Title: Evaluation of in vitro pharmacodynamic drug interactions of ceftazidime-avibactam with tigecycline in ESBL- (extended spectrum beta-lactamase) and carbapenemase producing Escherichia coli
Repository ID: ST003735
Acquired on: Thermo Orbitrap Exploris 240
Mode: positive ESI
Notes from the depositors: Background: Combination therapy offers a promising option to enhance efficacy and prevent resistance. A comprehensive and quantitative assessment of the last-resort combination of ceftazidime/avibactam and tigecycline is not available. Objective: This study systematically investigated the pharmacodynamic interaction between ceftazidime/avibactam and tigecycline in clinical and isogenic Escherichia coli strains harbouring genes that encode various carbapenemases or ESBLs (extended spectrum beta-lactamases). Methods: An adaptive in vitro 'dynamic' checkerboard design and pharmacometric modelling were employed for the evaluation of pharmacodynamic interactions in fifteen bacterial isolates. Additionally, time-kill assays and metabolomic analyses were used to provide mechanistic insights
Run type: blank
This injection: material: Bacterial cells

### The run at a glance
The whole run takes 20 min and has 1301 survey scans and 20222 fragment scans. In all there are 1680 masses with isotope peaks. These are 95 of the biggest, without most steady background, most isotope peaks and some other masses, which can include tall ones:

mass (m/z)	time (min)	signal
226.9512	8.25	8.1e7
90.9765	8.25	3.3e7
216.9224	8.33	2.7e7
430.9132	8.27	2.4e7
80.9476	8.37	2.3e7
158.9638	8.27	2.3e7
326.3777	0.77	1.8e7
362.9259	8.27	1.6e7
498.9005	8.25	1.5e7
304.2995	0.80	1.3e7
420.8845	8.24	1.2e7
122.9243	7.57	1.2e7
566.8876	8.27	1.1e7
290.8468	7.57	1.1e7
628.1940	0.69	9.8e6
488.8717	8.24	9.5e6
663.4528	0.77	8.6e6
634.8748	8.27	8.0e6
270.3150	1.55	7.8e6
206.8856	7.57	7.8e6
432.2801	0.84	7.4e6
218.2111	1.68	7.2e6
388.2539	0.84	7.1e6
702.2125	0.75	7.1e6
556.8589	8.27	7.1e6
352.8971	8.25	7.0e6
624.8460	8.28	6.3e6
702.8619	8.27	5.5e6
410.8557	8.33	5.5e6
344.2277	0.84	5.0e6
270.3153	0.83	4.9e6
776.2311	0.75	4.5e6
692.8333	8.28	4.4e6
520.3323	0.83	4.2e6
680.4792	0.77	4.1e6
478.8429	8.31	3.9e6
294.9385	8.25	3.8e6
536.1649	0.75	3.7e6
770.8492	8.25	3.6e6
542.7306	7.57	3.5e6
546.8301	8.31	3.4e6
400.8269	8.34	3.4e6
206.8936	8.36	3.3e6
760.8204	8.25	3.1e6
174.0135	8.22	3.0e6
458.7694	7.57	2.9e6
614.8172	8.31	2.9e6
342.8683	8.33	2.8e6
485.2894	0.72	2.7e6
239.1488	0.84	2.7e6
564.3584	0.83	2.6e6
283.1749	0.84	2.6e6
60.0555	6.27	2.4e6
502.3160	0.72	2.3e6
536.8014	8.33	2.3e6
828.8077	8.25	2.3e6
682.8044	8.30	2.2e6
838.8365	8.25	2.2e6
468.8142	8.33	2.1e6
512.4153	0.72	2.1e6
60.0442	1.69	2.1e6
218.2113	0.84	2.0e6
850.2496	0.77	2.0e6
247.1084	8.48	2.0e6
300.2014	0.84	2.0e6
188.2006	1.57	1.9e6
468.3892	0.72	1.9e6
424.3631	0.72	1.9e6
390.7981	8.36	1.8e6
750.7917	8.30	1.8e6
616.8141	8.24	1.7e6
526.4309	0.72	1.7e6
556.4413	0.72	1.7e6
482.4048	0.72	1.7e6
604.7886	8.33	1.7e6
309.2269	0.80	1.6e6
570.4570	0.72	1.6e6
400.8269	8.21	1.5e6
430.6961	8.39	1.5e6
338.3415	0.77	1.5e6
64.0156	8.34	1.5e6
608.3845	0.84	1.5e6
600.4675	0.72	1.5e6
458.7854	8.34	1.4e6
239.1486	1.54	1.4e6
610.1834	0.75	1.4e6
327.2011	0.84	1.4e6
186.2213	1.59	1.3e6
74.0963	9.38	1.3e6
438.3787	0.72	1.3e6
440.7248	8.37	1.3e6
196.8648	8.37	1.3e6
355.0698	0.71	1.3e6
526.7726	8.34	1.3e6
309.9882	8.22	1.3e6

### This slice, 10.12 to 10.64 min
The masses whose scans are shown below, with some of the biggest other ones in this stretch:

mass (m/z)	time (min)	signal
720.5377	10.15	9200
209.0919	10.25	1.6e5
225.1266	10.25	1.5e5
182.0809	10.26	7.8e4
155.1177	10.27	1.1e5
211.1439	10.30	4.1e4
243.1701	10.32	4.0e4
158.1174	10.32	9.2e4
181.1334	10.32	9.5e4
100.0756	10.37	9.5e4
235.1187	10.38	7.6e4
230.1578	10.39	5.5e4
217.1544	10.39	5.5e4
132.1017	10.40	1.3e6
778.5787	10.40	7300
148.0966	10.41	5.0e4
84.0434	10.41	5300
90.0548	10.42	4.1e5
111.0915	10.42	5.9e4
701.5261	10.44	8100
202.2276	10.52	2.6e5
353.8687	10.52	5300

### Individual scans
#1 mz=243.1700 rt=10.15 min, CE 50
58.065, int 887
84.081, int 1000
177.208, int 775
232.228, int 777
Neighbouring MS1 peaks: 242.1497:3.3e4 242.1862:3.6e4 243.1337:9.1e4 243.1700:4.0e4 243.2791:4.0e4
Ion formula probably C12H23N2O3+. The spectrum may be mixed.
Assigned peaks: 84.081: C5H10N+ | 58.065: C3H8N+

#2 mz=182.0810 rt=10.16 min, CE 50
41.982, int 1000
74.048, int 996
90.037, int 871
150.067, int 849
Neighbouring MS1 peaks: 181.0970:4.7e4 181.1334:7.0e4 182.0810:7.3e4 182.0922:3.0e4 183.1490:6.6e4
Ion formula probably C9H12NO3+. Some main peaks are unassigned, so the spectrum may be mixed. The spectrum may be mixed.

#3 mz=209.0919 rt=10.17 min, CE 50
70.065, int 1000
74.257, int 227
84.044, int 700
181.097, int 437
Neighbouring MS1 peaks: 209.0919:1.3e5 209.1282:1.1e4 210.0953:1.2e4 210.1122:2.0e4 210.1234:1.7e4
Ion formula C10H13N2O3+; adduct and structure open.
Candidates, with the chance of each: 1,7-diazatricyclo[7.3.0.03,7]dodecane-2,6,8-trione, O=C1C2CCC(=O)N2C(=O)C2CCCN12 as [M+H]+ (0.21) | Cyclo(Pro-Glu), O=C(O)CCC1NC(=O)C2CCCN2C1=O as [M+H-H2O]+ (0.10) | PyroGlu-Pro, O=C1CCC(C(=O)N2CCCC2C(=O)O)N1 as [M+H-H2O]+ (0.06) | something else (0.63)
Assigned peaks: 181.097: C9H13N2O2+ (CO lost) | 84.044: C4H6NO+ | 70.065: C4H8N+

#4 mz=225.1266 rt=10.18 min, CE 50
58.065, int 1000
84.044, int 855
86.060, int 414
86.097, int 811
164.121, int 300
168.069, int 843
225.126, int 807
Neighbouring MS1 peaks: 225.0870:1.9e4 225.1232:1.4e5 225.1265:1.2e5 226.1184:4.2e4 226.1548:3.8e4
Ion formula probably C8H21N2O3S+. This spectrum alone may not be enough to confirm it. The spectrum may be mixed.
Assigned peaks: 225.126: C8H21N2O3S+ precursor | 168.069: C5H14NO3S+ (C3H7N lost) | 86.097: C5H12N+ | 86.060: C4H8NO+ | 84.044: C4H6NO+ | 58.065: C3H8N+

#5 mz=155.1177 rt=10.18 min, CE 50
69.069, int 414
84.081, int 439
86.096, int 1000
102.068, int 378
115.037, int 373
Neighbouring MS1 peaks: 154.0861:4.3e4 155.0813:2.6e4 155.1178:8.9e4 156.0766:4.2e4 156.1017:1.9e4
Likely formula C8H14N2O ([M+H]+, ion C8H15N2O+).
Assigned peaks: 86.096: C5H12N+ (C3H3NO lost) | 84.081: C5H10N+ (C3H5NO lost) | 69.069: C5H9+ (C3H6N2O lost)

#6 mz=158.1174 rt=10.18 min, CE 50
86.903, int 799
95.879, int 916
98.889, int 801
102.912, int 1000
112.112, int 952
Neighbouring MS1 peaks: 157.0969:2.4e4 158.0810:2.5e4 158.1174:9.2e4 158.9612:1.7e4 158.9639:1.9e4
Ion formula C8H16NO2+; adduct and structure open. Some main peaks are unassigned, so the spectrum may be mixed.

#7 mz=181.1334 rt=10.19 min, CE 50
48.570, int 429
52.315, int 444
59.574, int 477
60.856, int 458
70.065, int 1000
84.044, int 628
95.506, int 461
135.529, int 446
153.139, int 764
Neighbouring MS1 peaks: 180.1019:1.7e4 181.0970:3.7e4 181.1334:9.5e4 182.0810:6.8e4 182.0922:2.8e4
Ion formula C10H17N2O+; adduct and structure open. Some main peaks are unassigned, so the spectrum may be mixed.

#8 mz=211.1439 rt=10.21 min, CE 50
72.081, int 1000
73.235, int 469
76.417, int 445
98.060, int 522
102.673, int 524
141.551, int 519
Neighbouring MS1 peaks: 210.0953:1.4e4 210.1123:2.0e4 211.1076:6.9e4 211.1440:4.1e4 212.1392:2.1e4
Ion formula C11H19N2O2+; adduct and structure open. This scan alone may not settle the call. Some main peaks are unassigned, so the spectrum may be mixed. The spectrum may be mixed.

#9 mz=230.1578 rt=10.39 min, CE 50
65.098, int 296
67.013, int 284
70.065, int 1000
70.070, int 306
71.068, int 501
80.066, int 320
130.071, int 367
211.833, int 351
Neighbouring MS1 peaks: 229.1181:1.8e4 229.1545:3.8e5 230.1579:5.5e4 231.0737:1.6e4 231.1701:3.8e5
Ion formula C11H21N2O3+; adduct and structure open. What was isolated is the M+1 isotope of that ion.

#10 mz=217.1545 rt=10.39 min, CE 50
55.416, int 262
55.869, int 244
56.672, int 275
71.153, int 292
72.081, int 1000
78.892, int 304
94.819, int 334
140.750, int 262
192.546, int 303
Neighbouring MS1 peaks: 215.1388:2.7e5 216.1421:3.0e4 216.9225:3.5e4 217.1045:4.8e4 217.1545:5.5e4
Ion formula probably C10H21N2O3+. This scan alone may not settle the call. Some main peaks are unassigned, so the spectrum may be mixed. The spectrum may be mixed.

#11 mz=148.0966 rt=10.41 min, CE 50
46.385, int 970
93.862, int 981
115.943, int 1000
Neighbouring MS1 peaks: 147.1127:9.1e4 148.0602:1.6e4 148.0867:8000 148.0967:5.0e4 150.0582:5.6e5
Ion formula probably C6H14NO3+. This ion alone may not settle the call. Some main peaks are unassigned, so the spectrum may be mixed.

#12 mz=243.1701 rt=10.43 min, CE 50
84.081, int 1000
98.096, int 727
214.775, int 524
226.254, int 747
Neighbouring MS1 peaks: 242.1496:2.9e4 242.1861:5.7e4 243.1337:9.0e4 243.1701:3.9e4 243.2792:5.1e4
Likely formula C12H22N2O3 ([M+H]+, ion C12H23N2O3+). The spectrum may be mixed.
Assigned peaks: 98.096: C6H12N+ | 84.081: C5H10N+

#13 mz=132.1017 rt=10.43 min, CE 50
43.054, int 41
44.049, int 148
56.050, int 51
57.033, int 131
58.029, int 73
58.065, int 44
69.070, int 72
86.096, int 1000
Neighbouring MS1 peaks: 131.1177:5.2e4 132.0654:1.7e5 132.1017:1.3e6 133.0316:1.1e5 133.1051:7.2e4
[M+H]+ of C6H13NO2; probably Leucine, CC(C)CC(N)C(=O)O or a near isomer. Likely class: Carboxylic acids and derivatives.
Assigned peaks: 86.096: C5H12N+ (CH2O2 lost) | 69.070: C5H9+ (CH5NO2 lost) | 58.065: C3H8N+ (C3H6O2 lost) | 58.029: C2H4NO+ (C4H10O lost) | 57.033: C3H5O+ (C3H9NO lost) | 56.050: C3H6N+ (C3H8O2 lost) | 44.049: C2H6N+ (C4H8O2 lost) | 43.054: C3H7+ (C3H7NO2 lost)

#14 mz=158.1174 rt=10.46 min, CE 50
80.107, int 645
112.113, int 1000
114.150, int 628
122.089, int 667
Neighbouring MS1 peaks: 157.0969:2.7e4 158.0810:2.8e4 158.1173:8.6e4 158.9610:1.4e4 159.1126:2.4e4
Ion formula C8H16NO2+; adduct and structure open. Some main peaks are unassigned, so the spectrum may be mixed.

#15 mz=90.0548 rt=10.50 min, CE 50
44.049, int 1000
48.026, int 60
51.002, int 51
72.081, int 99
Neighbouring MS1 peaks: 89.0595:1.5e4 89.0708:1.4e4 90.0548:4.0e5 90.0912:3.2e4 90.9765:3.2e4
Tentatively Alanine, CC(N)C(=O)O (C3H7NO2, [M+H]+).
Candidates for C3H7NO2 [M+H]+, with the chance of each: Alanine, CC(N)C(=O)O (0.51) | Sarcosine, CNCC(=O)O (0.13) | something else (0.36)
Assigned peaks: 44.049: C2H6N+ (CH2O2 lost)

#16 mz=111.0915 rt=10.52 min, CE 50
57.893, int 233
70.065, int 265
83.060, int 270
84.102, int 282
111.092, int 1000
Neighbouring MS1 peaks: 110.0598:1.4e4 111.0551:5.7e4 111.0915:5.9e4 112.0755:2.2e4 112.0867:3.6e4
Ion formula C6H11N2+; adduct and structure open. The spectrum may be mixed.
Assigned peaks: 111.092: C6H11N2+ precursor | 83.060: C4H7N2+ (C2H4 lost) | 70.065: C4H8N+ (C2H3N lost)

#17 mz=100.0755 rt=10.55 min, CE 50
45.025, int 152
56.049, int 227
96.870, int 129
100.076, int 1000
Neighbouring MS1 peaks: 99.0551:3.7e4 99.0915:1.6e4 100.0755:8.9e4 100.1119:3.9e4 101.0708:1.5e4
Ion formula probably C5H10NO+.

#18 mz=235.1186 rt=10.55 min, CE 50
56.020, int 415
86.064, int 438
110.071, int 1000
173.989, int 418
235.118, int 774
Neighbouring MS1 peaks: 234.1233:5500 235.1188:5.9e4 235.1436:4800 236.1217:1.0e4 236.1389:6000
Ion formula C11H15N4O2+; adduct and structure open. This scan alone may not settle the call.

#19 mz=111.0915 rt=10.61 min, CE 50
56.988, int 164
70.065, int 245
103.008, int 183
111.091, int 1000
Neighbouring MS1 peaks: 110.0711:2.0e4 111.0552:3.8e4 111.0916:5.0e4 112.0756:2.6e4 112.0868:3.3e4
Ion formula C6H11N2+; adduct and structure open.

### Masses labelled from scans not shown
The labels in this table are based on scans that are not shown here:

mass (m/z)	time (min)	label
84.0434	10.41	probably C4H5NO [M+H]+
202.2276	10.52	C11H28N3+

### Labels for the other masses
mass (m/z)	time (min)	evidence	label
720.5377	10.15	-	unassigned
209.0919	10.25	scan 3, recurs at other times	C10H13N2O3+ (perhaps background, or a peak's tail)
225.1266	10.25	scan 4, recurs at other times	tentatively C8H21N2O3S+ (the spectrum may be mixed) (perhaps background, or a peak's tail)
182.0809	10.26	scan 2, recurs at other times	tentatively C9H12NO3+ (the spectrum may be mixed) (perhaps background, or a peak's tail)
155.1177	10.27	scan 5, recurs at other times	probably C8H14N2O [M+H]+ (perhaps background, or a peak's tail)
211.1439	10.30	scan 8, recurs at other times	probably C11H19N2O2+ (the spectrum may be mixed) (perhaps background, or a peak's tail)
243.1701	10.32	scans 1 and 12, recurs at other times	probably C12H22N2O3 [M+H]+ (the spectrum may be mixed) (perhaps background, or a peak's tail)
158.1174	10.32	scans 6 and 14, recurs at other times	probably C8H16NO2+ (the spectrum may be mixed) (perhaps background, or a peak's tail)
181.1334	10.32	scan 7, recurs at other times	probably C10H17N2O+ (the spectrum may be mixed) (perhaps background, or a peak's tail)
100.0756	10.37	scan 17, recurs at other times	tentatively C5H10NO+ (perhaps background, or a peak's tail)
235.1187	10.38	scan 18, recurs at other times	probably C11H15N4O2+ (perhaps background, or a peak's tail)
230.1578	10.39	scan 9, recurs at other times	perhaps an isotope peak of C11H21N2O3+ (perhaps background, or a peak's tail)
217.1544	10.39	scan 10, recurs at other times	tentatively C10H21N2O3+ (the spectrum may be mixed) (perhaps background, or a peak's tail)
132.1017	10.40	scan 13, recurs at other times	likely Leucine or an isomer, C6H13NO2 [M+H]+ (perhaps background, or a peak's tail)
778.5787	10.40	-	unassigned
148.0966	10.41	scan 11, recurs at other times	tentatively C6H14NO3+ (the spectrum may be mixed) (perhaps background, or a peak's tail)
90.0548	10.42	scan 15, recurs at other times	tentatively Alanine, C3H7NO2 [M+H]+ (perhaps background, or a peak's tail)
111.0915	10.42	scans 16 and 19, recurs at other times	C6H11N2+ (the spectrum may be mixed) (perhaps background, or a peak's tail)
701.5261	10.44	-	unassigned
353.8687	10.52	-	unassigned